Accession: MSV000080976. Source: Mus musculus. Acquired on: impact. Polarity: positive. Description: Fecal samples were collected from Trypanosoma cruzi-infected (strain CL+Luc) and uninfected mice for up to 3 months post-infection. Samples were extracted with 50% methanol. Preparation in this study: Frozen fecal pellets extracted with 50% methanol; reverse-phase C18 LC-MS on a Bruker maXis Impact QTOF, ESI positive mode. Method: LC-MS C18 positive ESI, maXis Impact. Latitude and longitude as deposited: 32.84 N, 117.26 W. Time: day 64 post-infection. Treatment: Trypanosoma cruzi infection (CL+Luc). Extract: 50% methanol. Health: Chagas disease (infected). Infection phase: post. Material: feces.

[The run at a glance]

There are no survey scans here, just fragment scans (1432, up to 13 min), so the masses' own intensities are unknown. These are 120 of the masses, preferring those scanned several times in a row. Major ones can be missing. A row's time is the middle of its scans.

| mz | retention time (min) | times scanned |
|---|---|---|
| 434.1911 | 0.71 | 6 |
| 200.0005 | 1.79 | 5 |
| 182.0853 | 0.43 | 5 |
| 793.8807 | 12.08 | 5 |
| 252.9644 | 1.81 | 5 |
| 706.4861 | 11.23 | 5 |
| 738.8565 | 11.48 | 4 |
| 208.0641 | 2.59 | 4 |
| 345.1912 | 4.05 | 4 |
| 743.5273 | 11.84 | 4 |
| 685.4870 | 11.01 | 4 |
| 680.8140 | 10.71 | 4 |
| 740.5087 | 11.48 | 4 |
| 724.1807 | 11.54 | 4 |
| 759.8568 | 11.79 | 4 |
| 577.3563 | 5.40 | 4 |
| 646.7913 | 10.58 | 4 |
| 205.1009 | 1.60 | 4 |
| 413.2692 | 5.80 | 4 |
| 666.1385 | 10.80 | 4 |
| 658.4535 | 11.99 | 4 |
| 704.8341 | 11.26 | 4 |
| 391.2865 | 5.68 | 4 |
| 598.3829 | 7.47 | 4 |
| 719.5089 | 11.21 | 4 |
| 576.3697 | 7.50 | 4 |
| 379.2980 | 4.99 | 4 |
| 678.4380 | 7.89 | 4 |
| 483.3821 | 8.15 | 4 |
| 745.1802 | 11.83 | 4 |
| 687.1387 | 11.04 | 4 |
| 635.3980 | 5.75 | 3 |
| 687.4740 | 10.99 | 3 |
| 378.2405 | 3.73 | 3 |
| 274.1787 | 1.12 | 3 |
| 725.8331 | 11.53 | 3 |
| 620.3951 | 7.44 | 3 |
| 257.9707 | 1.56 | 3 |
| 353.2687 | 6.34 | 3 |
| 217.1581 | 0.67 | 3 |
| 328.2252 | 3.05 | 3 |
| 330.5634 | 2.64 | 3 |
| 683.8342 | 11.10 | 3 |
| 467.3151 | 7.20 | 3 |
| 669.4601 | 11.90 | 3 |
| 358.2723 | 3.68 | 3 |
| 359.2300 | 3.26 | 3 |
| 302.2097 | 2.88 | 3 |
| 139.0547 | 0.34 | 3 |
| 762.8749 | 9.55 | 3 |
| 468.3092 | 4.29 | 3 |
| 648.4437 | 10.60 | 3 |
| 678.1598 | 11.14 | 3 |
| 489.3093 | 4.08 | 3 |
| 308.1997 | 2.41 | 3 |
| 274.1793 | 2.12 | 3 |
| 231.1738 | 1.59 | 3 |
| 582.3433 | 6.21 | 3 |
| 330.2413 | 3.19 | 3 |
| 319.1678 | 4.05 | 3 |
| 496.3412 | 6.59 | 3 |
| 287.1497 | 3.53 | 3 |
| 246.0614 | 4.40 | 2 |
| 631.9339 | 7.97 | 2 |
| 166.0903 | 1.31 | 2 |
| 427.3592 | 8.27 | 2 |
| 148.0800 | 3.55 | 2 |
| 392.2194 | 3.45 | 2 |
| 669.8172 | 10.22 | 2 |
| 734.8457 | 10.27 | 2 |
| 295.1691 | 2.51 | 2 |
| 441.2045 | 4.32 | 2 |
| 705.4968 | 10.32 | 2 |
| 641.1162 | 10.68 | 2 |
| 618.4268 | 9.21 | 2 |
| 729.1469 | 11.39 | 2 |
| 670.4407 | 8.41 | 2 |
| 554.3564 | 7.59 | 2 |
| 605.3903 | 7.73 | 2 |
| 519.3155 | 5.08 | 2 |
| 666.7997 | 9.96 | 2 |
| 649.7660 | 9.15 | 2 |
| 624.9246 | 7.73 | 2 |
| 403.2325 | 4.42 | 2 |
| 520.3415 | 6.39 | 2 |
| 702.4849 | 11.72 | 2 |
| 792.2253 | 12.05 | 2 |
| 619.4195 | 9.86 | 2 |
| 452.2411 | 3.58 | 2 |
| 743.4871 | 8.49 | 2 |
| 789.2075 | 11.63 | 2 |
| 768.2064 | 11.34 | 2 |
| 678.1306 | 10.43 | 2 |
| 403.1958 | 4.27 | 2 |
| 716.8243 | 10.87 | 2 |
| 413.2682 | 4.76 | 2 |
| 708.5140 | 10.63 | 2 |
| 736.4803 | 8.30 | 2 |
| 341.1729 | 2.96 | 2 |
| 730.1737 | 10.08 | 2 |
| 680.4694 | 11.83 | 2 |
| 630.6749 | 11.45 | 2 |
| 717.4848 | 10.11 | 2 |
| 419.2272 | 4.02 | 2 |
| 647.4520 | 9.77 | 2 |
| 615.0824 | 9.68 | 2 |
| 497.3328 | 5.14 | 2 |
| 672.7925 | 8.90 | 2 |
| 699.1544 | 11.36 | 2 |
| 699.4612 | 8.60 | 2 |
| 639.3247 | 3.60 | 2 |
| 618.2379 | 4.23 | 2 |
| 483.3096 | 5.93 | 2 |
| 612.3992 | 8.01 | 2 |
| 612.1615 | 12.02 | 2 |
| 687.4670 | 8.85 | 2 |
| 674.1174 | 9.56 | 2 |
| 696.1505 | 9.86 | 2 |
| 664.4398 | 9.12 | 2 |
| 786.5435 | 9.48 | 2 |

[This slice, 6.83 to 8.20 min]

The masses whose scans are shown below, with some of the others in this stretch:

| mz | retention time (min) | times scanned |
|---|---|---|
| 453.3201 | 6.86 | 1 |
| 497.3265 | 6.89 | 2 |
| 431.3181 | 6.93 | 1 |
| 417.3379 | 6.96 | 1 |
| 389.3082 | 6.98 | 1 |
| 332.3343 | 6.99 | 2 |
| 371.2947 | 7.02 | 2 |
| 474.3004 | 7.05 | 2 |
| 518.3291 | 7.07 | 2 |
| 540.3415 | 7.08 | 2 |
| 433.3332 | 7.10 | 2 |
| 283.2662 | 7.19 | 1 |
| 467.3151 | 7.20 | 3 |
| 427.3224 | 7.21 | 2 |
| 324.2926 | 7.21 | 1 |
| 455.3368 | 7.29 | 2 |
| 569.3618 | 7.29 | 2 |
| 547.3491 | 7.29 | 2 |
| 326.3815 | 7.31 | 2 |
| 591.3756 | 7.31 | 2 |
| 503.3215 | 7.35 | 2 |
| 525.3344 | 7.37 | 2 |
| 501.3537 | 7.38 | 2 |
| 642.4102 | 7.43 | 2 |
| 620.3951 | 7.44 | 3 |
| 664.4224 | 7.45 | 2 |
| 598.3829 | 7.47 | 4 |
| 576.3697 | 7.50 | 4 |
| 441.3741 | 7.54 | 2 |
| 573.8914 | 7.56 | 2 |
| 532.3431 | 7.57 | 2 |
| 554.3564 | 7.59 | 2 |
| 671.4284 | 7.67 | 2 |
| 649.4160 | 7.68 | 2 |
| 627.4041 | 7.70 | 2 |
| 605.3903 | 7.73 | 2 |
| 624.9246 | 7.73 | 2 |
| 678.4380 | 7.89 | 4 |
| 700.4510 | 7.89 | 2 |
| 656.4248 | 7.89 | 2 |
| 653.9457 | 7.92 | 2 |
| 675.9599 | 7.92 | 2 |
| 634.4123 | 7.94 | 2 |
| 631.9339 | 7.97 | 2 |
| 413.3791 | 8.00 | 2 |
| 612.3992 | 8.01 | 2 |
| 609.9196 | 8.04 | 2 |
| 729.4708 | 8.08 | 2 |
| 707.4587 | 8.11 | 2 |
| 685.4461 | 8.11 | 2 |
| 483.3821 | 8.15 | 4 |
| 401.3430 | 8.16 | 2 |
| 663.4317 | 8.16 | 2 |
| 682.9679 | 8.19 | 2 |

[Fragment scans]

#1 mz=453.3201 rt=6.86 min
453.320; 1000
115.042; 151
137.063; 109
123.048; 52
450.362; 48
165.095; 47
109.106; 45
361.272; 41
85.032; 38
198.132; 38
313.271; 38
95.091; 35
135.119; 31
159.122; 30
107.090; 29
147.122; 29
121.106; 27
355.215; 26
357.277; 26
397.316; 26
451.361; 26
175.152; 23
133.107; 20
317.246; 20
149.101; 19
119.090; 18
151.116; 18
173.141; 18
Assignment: Ion formula C24H46NaO6+; adduct and structure open. A better scan would help confirm this.

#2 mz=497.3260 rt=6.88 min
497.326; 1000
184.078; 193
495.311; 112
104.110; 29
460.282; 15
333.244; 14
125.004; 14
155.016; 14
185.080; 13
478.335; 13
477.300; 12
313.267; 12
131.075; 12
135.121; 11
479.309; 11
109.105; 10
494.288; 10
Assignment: Ion formula probably C29H46NaO5+. A better scan would help confirm this.

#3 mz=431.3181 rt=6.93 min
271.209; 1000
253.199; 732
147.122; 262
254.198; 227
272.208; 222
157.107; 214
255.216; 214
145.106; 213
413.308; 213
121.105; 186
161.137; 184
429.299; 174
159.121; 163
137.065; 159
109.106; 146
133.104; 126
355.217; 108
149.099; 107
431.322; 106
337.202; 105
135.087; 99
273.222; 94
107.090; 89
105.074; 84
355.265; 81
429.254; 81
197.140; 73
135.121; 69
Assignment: Ion formula C27H43O4+; adduct and structure open. A better scan would help confirm this. Much of the strong signal is not assigned to this ion.

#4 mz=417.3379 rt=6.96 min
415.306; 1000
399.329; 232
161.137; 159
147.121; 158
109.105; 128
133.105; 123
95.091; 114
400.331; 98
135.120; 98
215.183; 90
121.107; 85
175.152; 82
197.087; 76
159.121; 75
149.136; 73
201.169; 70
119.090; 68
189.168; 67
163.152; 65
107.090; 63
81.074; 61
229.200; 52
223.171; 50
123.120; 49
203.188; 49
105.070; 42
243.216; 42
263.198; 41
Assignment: Ion formula C27H45O3+; adduct and structure open. Much of the strong signal is not assigned to this ion.

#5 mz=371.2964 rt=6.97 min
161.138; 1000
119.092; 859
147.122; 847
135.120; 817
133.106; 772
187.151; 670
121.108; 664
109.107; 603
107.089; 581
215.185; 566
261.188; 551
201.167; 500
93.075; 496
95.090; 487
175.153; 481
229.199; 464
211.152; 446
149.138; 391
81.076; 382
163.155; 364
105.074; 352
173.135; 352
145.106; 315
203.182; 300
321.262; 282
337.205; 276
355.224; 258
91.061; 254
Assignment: Ion formula probably C25H39O2+. A better scan would help confirm this. Much of the strong signal is not assigned to this ion.

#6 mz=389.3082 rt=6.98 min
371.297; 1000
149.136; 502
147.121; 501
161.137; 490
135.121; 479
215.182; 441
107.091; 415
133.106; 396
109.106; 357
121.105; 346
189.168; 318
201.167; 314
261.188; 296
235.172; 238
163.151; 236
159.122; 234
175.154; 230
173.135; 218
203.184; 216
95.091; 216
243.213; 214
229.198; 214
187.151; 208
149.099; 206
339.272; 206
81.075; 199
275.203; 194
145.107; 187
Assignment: Ion formula C25H41O3+; adduct and structure open. A better scan would help confirm this. Much of the strong signal is not assigned to this ion.

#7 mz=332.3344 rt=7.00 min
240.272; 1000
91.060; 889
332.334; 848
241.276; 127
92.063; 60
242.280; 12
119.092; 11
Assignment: Ion formula C23H42N+; adduct and structure open. A better scan would help confirm this. Much of the strong signal is not assigned to this ion.

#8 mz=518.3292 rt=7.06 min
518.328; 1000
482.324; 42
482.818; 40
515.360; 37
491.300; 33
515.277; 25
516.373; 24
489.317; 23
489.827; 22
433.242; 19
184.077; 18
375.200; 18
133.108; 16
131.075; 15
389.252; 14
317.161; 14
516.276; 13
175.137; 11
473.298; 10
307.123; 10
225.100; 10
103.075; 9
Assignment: Ion formula probably C26H49NO7P+. A better scan would help confirm this.

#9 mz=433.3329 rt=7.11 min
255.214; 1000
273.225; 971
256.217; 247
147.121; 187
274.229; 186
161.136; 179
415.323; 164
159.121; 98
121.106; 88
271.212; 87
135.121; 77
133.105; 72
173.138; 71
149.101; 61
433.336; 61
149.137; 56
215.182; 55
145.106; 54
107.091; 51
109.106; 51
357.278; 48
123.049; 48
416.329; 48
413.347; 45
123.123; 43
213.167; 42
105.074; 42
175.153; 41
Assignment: Ion formula probably C27H45O4+. A better scan would help confirm this.

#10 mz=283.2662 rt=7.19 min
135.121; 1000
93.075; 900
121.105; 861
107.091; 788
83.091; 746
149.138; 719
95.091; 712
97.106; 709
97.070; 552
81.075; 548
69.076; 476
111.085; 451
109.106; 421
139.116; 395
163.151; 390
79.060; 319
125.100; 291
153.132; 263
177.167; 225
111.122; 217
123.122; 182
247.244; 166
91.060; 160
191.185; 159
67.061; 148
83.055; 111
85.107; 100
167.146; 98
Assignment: Ion formula probably C18H35O2+. A better scan would help confirm this. Much of the strong signal is not assigned to this ion.

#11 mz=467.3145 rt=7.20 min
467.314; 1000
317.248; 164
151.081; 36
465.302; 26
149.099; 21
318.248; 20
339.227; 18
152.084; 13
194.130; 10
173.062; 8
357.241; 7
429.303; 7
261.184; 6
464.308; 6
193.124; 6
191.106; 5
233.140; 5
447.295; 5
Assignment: Ion formula probably C28H44NaO4+. A better scan would help confirm this.
Peak formulas, by exact mass:
  m/z 467.314 C28H44NaO4+ precursor
  m/z 357.241 C21H34NaO3+
  m/z 173.062 C11H9O2+

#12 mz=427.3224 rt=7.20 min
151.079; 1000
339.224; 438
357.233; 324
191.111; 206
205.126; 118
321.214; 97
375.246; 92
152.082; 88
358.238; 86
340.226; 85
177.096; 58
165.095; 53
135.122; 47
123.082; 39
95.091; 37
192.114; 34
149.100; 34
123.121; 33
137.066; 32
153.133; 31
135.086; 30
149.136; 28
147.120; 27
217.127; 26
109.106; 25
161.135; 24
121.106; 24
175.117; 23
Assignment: C28H43O3+; most likely C28H42O3 as [M+H]+. No structure assigned. Much of the strong signal is not assigned to this ion.

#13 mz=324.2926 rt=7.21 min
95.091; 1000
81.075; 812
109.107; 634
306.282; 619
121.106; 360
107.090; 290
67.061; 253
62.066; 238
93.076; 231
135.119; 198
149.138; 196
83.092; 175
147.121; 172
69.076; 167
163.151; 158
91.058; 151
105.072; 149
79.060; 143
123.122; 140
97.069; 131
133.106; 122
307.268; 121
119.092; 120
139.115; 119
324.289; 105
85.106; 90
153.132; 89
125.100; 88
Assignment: Ion formula probably C20H38NO2+. A better scan would help confirm this. Much of the strong signal is not assigned to this ion.

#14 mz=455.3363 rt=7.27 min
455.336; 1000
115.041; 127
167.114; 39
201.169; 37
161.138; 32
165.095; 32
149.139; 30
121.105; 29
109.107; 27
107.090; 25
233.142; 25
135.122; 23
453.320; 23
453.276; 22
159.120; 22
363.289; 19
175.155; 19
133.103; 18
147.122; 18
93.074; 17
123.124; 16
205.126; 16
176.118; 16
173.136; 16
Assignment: Ion formula probably C24H48NaO6+. A better scan would help confirm this.

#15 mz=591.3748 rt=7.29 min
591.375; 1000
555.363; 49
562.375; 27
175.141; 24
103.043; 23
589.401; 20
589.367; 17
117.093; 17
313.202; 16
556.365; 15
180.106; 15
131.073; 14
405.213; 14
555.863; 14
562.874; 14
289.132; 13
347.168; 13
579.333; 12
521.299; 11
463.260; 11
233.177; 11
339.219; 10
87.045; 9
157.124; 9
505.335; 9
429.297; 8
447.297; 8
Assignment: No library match. No formula scored well.

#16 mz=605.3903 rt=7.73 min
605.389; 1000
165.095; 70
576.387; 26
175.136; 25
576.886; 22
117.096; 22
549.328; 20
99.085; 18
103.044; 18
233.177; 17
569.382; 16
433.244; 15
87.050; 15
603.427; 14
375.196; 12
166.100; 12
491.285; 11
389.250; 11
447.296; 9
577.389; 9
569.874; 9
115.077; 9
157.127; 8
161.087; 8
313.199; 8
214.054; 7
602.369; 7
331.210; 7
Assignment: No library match. No formula scored well. Neutral losses: C4H8 to 549.328.

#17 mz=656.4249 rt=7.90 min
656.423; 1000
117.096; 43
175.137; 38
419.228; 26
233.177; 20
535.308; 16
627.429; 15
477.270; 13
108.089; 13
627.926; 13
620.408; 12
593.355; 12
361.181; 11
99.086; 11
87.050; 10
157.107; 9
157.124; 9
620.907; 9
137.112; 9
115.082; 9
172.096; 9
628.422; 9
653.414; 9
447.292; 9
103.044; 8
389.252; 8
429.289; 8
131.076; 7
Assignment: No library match. No formula scored well. Neutral losses: 2 H2O to 620.408.

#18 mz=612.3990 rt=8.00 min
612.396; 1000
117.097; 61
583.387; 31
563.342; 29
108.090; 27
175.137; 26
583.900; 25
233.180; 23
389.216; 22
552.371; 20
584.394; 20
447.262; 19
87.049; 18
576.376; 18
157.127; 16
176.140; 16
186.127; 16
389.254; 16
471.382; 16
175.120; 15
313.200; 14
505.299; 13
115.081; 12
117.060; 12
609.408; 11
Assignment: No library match. No formula scored well. Neutral losses: 2 H2O to 576.376, C2H8NO4P to 471.382.

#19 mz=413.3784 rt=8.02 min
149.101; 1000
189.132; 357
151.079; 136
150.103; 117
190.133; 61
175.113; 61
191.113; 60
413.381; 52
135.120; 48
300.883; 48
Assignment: Ion formula probably C29H49O+. A better scan would help confirm this. Much of the strong signal is not assigned to this ion.

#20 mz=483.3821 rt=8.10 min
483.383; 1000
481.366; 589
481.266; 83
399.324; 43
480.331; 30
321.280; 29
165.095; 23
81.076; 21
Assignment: Ion formula probably C30H52NaO3+. A better scan would help confirm this.

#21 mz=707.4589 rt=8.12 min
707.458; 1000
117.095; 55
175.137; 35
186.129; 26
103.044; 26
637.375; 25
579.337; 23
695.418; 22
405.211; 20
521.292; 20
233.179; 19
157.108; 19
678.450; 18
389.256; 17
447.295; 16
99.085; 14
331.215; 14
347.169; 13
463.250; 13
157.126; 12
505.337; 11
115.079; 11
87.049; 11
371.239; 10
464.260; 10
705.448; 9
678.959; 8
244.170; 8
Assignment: Ion formula probably C34H68NaO13+. A better scan would help confirm this.

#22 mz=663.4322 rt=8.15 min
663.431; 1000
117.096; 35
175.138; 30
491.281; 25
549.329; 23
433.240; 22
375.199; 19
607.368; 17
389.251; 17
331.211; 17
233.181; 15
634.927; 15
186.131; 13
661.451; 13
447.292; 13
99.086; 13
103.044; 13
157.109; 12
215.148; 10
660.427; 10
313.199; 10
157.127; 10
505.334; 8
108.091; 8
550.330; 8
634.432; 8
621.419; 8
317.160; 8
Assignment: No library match. No formula scored well. Neutral losses: C2H2O to 621.419, C4H8 to 607.368.

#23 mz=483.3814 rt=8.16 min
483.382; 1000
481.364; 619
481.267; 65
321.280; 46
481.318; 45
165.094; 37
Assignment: Ion formula probably C30H52NaO3+.

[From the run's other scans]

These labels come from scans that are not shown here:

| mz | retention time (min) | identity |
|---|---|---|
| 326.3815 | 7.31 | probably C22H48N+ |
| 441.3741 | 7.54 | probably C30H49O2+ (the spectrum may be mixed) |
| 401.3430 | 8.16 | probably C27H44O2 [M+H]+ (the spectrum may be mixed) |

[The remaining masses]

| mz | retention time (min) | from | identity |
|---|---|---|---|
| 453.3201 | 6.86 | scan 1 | probably C24H46NaO6+ |
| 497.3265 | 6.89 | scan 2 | tentatively C29H46NaO5+ |
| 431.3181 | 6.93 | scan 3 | probably C27H43O4+ (the spectrum may be mixed) |
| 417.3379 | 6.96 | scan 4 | probably C27H45O3+ (the spectrum may be mixed) |
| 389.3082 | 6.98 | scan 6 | probably C25H41O3+ (the spectrum may be mixed) |
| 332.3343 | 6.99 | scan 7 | probably C23H42N+ (the spectrum may be mixed) |
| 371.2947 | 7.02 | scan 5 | tentatively C25H39O2+ (the spectrum may be mixed) |
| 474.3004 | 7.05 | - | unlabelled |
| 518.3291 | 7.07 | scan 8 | tentatively C26H49NO7P+ |
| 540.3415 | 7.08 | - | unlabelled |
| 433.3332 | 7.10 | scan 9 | tentatively C27H45O4+ |
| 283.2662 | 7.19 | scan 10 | tentatively C18H35O2+ (the spectrum may be mixed) |
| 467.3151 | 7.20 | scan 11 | tentatively C28H44NaO4+ |
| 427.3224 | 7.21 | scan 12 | probably C28H42O3 [M+H]+ (the spectrum may be mixed) |
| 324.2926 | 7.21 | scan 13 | tentatively C20H38NO2+ (the spectrum may be mixed) |
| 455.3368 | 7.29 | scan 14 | tentatively C24H48NaO6+ |
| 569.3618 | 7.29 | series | likely an ethoxylated polymer, one of a series with steps of C2H4O |
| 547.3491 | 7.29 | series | likely an ethoxylated polymer, one of a series with steps of C2H4O |
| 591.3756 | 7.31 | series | likely an ethoxylated polymer, one of a series with steps of C2H4O |
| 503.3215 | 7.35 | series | likely an ethoxylated polymer, one of a series with steps of C2H4O |
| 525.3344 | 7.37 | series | likely an ethoxylated polymer, one of a series with steps of C2H4O |
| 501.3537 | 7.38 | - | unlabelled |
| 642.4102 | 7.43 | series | likely an ethoxylated polymer, one of a series with steps of C2H4O |
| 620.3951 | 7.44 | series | likely an ethoxylated polymer, one of a series with steps of C2H4O |
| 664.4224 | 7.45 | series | likely an ethoxylated polymer, one of a series with steps of C2H4O |
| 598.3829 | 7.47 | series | likely an ethoxylated polymer, one of a series with steps of C2H4O |
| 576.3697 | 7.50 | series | likely an ethoxylated polymer, one of a series with steps of C2H4O |
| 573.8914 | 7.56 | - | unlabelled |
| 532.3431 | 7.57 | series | likely an ethoxylated polymer, one of a series with steps of C2H4O |
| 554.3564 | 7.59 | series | likely an ethoxylated polymer, one of a series with steps of C2H4O |
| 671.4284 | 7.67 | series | likely an ethoxylated polymer, one of a series with steps of C2H4O |
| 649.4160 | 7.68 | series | likely an ethoxylated polymer, one of a series with steps of C2H4O |
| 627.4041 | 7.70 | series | likely an ethoxylated polymer, one of a series with steps of C2H4O |
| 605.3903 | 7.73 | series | likely an ethoxylated polymer, one of a series with steps of C2H4O |
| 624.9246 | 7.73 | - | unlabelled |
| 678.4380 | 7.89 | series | likely an ethoxylated polymer, one of a series with steps of C2H4O |
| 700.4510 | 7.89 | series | likely an ethoxylated polymer, one of a series with steps of C2H4O |
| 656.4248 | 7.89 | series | likely an ethoxylated polymer, one of a series with steps of C2H4O |
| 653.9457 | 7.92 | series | likely an ethoxylated polymer, one of a series with steps of C2H4O |
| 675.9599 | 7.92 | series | likely an ethoxylated polymer, one of a series with steps of C2H4O |
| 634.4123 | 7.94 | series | likely an ethoxylated polymer, one of a series with steps of C2H4O |
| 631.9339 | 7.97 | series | likely an ethoxylated polymer, one of a series with steps of C2H4O |
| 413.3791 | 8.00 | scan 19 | tentatively C29H49O+ (the spectrum may be mixed) |
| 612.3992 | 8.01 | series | likely an ethoxylated polymer, one of a series with steps of C2H4O |
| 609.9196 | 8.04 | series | likely an ethoxylated polymer, one of a series with steps of C2H4O |
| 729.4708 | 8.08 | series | likely an ethoxylated polymer, one of a series with steps of C2H4O |
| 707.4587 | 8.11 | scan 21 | tentatively C34H68NaO13+, in a PEG-type series, so probably a contaminant |
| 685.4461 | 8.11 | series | likely an ethoxylated polymer, one of a series with steps of C2H4O |
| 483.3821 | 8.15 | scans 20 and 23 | tentatively C30H52NaO3+ |
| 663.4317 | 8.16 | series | likely an ethoxylated polymer, one of a series with steps of C2H4O |
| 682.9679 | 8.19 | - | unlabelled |